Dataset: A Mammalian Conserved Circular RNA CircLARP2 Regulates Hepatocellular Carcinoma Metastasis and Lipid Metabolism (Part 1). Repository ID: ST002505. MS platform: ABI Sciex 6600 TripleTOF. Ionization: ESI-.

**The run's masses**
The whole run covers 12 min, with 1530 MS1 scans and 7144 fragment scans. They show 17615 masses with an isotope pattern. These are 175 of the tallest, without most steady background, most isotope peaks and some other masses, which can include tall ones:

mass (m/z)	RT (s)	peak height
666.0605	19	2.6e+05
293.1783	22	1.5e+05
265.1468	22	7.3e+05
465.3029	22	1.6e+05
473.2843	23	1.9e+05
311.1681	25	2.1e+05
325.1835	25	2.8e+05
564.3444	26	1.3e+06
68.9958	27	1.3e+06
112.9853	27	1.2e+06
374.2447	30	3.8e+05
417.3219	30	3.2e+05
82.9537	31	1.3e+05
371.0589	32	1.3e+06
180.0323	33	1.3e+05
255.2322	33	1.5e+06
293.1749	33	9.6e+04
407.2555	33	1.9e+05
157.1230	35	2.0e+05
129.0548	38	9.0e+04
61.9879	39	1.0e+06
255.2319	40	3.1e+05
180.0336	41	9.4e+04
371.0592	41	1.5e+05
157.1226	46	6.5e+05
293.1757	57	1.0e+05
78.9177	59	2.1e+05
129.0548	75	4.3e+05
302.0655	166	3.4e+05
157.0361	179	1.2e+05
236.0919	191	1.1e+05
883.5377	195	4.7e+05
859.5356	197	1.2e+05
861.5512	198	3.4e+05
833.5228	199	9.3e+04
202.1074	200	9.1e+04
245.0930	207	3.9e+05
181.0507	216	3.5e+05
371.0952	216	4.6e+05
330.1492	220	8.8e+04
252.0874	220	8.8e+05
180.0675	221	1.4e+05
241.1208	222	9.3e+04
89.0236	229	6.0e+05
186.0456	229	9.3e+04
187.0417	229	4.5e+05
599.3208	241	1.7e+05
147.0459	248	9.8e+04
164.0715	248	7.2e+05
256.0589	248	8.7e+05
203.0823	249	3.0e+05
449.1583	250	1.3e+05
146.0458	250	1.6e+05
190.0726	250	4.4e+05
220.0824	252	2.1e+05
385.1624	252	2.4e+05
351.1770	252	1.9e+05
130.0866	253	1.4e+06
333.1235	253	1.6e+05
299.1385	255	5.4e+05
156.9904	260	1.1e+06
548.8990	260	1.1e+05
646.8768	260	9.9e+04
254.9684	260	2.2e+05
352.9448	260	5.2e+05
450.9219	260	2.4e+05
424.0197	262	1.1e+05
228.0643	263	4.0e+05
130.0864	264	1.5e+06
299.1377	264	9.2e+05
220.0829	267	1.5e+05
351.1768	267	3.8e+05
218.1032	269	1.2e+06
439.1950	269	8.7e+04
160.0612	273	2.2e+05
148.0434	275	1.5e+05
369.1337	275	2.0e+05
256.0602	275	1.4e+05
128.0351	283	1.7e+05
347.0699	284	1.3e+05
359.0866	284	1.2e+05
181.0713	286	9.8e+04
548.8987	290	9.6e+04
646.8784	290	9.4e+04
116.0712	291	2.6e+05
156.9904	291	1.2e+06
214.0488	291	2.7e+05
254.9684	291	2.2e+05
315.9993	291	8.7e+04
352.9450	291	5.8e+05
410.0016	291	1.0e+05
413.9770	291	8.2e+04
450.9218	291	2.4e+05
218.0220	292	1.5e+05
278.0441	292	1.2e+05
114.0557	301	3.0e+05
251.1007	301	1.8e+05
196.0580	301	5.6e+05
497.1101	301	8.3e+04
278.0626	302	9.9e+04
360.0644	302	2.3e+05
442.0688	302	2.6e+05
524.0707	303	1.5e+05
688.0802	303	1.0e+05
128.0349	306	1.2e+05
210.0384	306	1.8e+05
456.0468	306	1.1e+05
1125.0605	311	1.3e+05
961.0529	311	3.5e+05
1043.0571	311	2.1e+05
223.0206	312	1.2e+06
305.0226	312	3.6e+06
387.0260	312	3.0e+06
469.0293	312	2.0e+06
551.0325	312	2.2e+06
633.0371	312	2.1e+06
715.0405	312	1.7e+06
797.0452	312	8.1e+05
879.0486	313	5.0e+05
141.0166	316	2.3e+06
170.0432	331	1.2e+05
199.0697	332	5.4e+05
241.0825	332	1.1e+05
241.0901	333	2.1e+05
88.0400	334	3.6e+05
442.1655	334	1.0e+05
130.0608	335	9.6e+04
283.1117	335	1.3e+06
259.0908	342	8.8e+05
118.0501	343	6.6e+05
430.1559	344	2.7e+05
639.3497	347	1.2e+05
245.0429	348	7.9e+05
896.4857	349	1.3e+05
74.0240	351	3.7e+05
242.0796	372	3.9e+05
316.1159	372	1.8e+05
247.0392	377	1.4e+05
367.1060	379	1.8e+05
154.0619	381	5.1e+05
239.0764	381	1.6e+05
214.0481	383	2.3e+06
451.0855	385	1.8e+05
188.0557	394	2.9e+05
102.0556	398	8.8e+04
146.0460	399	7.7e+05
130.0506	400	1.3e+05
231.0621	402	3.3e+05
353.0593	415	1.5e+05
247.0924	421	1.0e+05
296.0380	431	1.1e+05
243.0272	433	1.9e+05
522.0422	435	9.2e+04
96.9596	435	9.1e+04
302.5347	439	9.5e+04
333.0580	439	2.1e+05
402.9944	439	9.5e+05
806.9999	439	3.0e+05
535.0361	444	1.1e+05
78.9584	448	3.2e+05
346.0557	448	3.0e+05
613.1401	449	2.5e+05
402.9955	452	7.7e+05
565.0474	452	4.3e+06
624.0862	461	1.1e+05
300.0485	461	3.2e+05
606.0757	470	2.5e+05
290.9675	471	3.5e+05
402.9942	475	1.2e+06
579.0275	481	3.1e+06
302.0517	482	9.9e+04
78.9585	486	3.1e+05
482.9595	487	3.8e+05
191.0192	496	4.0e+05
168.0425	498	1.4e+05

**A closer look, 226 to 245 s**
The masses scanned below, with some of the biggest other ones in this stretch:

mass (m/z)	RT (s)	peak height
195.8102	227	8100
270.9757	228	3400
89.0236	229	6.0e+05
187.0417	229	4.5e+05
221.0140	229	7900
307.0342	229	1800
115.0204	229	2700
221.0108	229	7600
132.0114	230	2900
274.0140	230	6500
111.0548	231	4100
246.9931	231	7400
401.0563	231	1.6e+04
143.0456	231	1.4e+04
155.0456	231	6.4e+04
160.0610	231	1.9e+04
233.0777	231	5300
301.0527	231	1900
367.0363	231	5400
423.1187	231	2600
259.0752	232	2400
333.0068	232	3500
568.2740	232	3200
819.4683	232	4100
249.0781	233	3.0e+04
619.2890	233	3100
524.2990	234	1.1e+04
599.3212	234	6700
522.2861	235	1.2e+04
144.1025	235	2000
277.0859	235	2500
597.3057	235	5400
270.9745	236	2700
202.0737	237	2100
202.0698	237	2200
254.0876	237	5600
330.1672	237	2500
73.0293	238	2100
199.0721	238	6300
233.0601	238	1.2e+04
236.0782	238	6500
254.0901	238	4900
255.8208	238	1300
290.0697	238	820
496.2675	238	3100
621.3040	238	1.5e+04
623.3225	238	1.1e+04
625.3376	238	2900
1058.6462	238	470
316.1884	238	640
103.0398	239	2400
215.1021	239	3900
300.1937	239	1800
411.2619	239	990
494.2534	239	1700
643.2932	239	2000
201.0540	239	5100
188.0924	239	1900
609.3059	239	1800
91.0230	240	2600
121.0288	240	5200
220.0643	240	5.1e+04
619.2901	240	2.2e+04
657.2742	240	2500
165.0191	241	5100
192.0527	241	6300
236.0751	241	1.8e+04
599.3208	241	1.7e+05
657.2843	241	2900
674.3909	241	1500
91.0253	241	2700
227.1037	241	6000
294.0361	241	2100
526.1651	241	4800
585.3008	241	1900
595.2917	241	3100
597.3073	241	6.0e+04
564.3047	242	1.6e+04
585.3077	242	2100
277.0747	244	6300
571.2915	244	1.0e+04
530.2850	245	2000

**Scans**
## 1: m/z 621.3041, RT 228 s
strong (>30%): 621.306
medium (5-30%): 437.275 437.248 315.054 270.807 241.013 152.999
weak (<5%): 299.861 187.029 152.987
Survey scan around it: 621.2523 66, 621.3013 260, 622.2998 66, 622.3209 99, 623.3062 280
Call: Tentative composition C29H50O12P-.

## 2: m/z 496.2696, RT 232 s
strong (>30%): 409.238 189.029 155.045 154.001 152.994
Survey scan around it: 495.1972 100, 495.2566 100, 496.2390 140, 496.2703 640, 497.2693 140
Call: Tentative composition C22H43NO9P-. This scan alone may not settle the call.

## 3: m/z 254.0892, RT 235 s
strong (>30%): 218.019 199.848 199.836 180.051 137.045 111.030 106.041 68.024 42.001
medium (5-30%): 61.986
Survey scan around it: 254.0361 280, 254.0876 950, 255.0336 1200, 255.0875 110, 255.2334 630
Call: Tentative composition C9H12N5O4-. This scan alone may not settle the call. Much of the strong signal is not assigned to this ion.

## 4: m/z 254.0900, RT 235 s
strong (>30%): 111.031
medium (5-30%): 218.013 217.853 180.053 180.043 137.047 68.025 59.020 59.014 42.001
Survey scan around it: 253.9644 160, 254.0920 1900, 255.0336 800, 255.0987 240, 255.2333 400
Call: Tentative composition C9H12N5O4-. This scan alone may not settle the call. Confidence 0.83.
Fragment ions:
180.053 = C6H6N5O2-
137.047 = C5H5N4O-
59.014 = C2H3O2-

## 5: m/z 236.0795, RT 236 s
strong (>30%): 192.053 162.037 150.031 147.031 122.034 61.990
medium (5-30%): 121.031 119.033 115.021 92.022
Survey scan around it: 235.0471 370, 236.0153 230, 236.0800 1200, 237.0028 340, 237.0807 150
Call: Ion formula C9H10N5O3-; adduct and structure open. Confidence 1.00.
Fragment ions:
192.053 = C7H6N5O2-
150.031 = C6H4N3O2-

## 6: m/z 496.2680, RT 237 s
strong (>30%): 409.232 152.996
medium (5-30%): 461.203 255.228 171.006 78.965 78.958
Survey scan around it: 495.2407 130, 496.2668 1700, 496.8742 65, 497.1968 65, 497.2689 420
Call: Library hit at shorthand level: LPS 16:0 | C22H44NO9P | [M-H]-.
Fragment ions:
171.006 = C3H8O6P-
152.996 = C3H6O5P-
78.958 = O3P-

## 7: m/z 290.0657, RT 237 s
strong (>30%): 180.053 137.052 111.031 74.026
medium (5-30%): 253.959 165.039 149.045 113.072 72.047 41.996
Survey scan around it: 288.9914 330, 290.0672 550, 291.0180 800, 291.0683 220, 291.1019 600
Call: Neutral losses: C2H8NO4P to 149.045. By mass alone: 113.072 C5H9N2O-, 74.026 C2H4NO2-, 72.047 C3H6NO-. Commonly read as 74.026 (glycinate), though other structures fit. No confident formula. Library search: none.

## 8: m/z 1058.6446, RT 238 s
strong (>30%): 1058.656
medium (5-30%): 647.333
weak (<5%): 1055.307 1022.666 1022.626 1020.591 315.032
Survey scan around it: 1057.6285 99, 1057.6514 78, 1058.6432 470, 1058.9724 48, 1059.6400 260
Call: Neutral losses: HCl to 1022.666, 2 H2O to 1022.626. No confident formula. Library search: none.

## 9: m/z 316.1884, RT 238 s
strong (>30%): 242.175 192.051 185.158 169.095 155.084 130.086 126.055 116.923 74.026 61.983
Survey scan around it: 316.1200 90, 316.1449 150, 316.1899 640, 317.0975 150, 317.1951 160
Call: Tentative composition C14H26N3O5-. This scan alone may not settle the call. The spectrum may be mixed.

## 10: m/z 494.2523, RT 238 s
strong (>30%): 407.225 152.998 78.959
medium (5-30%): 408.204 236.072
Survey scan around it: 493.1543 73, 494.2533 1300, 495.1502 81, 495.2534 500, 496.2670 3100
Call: Likely the lipid LPS 16:1 (C22H42NO9P, [M-H]-). Confidence 0.90.
Fragment ions:
236.072 = C15H10NO2-
78.959 = O3P-

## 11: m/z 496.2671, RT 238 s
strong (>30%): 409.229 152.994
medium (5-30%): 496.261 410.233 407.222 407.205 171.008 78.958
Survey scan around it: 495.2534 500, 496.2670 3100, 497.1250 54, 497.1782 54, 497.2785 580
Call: Ion formula C22H43NO9P-; adduct and structure open.

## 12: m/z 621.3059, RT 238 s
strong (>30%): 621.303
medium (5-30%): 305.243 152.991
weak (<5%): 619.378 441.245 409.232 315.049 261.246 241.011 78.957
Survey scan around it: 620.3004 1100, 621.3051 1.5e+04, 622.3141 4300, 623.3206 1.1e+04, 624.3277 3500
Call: Ion formula C29H50O12P-; adduct and structure open. Confidence 1.00. Class: Glycerophospholipids.
Fragment ions:
621.303 = C29H50O12P- precursor
241.011 = C6H10O8P-

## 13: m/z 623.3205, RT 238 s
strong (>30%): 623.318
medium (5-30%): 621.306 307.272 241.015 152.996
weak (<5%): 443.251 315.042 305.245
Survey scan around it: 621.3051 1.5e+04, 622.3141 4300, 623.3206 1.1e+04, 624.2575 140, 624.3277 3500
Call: Ion formula C29H52O12P-; adduct and structure open. This scan alone may not settle the call.

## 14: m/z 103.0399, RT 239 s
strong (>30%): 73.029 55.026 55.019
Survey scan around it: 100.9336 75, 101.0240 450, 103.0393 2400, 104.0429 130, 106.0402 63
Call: Likely formula C4H8O3 ([M-H]-, ion C4H7O3-). Much of the strong signal is not assigned to this ion.

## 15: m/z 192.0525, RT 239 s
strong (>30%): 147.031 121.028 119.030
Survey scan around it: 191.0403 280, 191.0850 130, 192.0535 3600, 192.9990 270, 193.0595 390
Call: Tentative composition C7H6N5O2-. Confidence 0.70.
Structure candidates for C7H7N5O2 [M-H]-, most likely first:
6-(hydroxymethyl)-2-imino-1H-pteridin-4-ol, N=c1nc(O)c2nc(CO)cnc2[nH]1 (49%)
other (51%)
Fragment ions:
121.028 = C5H3N3O-•

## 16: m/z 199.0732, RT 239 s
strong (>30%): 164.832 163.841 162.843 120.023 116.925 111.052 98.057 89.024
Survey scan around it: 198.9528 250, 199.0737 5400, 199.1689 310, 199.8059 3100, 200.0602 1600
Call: Tentative composition C8H11N2O4-. The call may need more than this one scan. Much of the strong signal is not assigned to this ion.

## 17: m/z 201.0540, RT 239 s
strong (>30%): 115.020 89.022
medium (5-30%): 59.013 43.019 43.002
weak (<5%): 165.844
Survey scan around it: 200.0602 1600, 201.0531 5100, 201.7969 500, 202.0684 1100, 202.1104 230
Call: By mass alone: 59.013 C2H3O2-, 43.019 C2H3O-. No confident formula. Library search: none.

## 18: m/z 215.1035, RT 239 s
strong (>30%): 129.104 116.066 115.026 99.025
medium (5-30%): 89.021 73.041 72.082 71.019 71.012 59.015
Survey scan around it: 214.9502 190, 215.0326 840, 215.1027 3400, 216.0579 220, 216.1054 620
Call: Ion formula C9H15N2O4-; adduct and structure open.

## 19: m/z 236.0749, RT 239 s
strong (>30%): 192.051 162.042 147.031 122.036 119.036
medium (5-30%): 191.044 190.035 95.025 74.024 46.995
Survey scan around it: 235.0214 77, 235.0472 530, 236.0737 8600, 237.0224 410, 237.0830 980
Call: By mass alone: 74.024 C2H4NO2-. No confident formula. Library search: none.

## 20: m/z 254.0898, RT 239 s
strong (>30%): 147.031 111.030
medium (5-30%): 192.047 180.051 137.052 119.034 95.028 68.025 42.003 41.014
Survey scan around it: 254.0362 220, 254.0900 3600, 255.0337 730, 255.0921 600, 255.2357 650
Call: Tentative composition C9H12N5O4-. This scan alone may not settle the call. Confidence 0.83.
Fragment ions:
119.034 = C4H7O4-

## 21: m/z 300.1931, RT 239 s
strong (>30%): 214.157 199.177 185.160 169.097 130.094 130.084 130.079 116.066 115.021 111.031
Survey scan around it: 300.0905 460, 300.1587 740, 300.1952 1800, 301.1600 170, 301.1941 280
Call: Tentative composition C14H26N3O4-. Much of the strong signal is not assigned to this ion.

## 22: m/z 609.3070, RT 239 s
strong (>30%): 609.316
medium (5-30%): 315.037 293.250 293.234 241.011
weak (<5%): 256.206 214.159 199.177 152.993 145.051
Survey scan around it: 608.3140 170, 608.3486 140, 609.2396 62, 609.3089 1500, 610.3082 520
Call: Lipid: LPI 19:2 (C28H51O12P, [M-H]-).
Fragment ions:
293.250 = C19H33O2-
293.234 = C15H33O5-
241.011 = C6H10O8P-
145.051 = C6H9O4-

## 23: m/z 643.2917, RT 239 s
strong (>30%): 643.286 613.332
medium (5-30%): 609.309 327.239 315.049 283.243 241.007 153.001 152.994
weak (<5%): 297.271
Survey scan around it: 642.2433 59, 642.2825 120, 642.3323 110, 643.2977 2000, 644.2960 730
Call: Tentative composition C29H49NaO12P-. This ion alone may not settle the call.

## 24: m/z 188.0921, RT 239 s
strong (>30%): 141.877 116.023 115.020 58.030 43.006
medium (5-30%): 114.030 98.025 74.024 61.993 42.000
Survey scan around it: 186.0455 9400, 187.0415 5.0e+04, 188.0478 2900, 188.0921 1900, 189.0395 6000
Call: By mass alone: 98.025 C4H4NO2-, 74.024 C2H4NO2-, 58.030 C2H4NO-. Commonly read as 74.024 (glycinate), though other structures fit. No confident formula. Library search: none. The spectrum may be mixed.

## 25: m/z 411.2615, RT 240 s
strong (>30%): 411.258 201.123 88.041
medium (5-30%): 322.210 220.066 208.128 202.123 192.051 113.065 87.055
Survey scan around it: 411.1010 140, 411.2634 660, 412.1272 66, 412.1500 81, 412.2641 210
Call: By mass alone: 88.041 C3H6NO2-, 87.055 C3H7N2O-. No confident formula. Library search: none.

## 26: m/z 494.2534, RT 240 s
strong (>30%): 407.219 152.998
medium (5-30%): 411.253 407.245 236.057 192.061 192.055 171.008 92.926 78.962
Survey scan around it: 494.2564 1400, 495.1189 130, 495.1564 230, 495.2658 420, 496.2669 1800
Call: Likely the lipid LPS 16:1 (C22H42NO9P, [M-H]-). Confidence 0.88.
Fragment ions:
411.253 = C19H40O7P-
407.219 = C19H36O7P-
236.057 = C11H10NO5-

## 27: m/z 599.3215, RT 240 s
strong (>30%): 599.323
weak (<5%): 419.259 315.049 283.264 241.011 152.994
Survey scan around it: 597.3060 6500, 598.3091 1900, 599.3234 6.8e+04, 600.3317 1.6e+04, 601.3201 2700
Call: Lipid: LPI 18:0 (C27H53O12P, [M-H]-).
Fragment ions:
599.323 = C27H52O12P- precursor
419.259 = C21H40O6P-
283.264 = C18H35O2-
241.011 = C6H10O8P-

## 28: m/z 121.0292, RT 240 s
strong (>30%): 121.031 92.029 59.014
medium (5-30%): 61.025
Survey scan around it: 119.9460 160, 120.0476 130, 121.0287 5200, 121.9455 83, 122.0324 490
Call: Ion formula C7H5O2-; adduct and structure open. This scan alone may not settle the call. Much of the strong signal is not assigned to this ion.

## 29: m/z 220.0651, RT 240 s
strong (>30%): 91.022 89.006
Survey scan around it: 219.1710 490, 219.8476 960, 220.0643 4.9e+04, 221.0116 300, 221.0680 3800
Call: Likely formula C8H15NO4S ([M-H]-, ion C8H14NO4S-). Confidence 1.00.
Structure candidates for C8H15NO4S [M-H]-, most likely first:
N-Acetyl-S- (3-hydroxypropyl)-cysteine, CC(=O)NC(CSCCCO)C(=O)O (45%)
N-Acetyl-S-(2-hydroxypropyl)-cysteine, CC(=O)NC(CSCC(C)O)C(=O)O (19%)
other (36%)
Fragment ions:
91.022 = C3H7OS-
89.006 = C3H5OS-

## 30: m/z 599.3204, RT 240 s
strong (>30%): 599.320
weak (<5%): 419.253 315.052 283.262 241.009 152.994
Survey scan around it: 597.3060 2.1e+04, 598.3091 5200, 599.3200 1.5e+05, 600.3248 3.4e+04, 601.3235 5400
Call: LPI 18:0, C27H53O12P, [M-H]- (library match).
Fragment ions:
599.320 = C27H52O12P- precursor
283.262 = C18H35O2-

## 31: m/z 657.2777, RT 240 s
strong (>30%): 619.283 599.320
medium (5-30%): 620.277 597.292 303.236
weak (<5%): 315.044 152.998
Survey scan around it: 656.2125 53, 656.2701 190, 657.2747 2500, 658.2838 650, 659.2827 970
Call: Tentative composition C29H51ClO12P-. This ion alone may not settle the call. Much of the strong signal is not assigned to this ion.

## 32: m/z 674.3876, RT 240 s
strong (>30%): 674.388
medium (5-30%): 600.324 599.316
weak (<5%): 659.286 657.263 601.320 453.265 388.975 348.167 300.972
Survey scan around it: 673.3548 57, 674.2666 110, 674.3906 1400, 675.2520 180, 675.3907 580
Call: Ranked ion formulas (unconfirmed): C30H61NO13P- 0.31. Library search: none.

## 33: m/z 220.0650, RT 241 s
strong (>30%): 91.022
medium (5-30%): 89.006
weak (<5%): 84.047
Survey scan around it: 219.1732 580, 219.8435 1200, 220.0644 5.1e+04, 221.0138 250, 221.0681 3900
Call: Likely formula C8H15NO4S ([M-H]-, ion C8H14NO4S-). Confidence 1.00. Class: Carboxylic acids and derivatives.
Structure candidates for C8H15NO4S [M-H]-, most likely first:
N-Acetyl-S- (3-hydroxypropyl)-cysteine, CC(=O)NC(CSCCCO)C(=O)O (45%)
N-Acetyl-S-(2-hydroxypropyl)-cysteine, CC(=O)NC(CSCC(C)O)C(=O)O (19%)
other (36%)
Fragment ions:
91.022 = C3H7OS-
89.006 = C3H5OS-
84.047 = C4H6NO-

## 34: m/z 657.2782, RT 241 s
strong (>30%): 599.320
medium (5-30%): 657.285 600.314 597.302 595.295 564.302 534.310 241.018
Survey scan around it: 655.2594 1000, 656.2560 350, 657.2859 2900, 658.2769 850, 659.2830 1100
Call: Tentative composition C29H51ClO12P-. This ion alone may not settle the call. Much of the strong signal is not assigned to this ion.

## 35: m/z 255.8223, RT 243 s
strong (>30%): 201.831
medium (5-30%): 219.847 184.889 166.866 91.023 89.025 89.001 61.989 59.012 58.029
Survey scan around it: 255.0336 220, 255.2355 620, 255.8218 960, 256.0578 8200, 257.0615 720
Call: No confident formula. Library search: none. The spectrum may be mixed.

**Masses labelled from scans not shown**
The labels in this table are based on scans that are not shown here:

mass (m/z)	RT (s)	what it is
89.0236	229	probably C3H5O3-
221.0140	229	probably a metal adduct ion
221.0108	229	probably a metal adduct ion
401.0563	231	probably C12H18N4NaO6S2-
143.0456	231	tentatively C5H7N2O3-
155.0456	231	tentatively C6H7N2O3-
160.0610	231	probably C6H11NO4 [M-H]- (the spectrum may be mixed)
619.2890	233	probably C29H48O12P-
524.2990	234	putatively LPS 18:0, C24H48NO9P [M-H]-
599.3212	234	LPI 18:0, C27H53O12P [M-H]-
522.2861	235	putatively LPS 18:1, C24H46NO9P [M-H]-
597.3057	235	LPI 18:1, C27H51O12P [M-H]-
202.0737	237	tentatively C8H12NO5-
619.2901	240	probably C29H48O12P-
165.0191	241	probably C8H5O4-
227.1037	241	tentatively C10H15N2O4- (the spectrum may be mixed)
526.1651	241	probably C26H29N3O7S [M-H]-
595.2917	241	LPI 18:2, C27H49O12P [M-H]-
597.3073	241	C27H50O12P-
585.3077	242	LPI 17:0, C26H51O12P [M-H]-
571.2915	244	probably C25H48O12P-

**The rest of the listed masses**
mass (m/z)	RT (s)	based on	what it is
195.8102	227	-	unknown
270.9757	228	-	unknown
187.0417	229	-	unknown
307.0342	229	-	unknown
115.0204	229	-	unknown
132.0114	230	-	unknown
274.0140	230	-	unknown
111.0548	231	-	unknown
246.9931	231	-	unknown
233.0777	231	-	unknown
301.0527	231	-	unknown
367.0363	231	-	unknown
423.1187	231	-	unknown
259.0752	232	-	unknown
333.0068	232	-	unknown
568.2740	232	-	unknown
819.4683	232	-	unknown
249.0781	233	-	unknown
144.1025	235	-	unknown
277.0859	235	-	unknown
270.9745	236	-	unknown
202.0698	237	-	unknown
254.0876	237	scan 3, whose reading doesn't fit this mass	unknown
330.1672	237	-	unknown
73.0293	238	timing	probably an in-source fragment of the molecule that gives 103.0398 (C4H8O3)
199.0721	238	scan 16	tentatively C8H11N2O4- (the spectrum may be mixed)
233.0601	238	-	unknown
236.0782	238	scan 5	C9H10N5O3-
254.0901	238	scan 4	tentatively C9H12N5O4-
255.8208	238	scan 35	unknown
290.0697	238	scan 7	unknown
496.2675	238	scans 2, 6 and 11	putatively LPS 16:0, C22H44NO9P [M-H]-
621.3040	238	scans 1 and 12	tentatively C29H50O12P-
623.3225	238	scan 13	probably C29H52O12P-
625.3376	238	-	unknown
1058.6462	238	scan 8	unknown
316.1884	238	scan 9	tentatively C14H26N3O5- (the spectrum may be mixed)
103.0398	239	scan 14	probably C4H8O3 [M-H]- (the spectrum may be mixed)
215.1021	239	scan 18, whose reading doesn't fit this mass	unknown
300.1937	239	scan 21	tentatively C14H26N3O4- (the spectrum may be mixed)
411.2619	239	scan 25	unknown
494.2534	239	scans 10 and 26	likely LPS 16:1, C22H42NO9P [M-H]-
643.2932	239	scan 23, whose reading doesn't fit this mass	unknown
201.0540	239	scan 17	unknown
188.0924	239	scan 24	unknown
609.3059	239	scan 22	LPI 19:2, C28H51O12P [M-H]-
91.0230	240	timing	probably an in-source fragment of the molecule that gives 220.0643 (C8H15NO4S)
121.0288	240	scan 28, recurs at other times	probably C7H5O2- (the spectrum may be mixed) (perhaps background, or a peak's tail)
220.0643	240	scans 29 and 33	probably C8H15NO4S [M-H]-
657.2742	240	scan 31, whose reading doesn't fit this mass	unknown
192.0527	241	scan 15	tentatively C7H6N5O2-
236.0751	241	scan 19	unknown
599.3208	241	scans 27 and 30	LPI 18:0, C27H53O12P [M-H]-
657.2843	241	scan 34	tentatively C29H51ClO12P- (the spectrum may be mixed)
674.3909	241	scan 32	unknown
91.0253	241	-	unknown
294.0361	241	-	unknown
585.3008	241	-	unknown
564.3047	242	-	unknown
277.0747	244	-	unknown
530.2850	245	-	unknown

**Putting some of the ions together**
- At 239 s, 2 masses probably come from one molecule, C4H8O3: 103.0398 [M-H]- and 73.0293 fragment.
- At 240 s, 2 masses probably come from one molecule, C8H15NO4S: 220.0643 [M-H]- and 91.0230 fragment.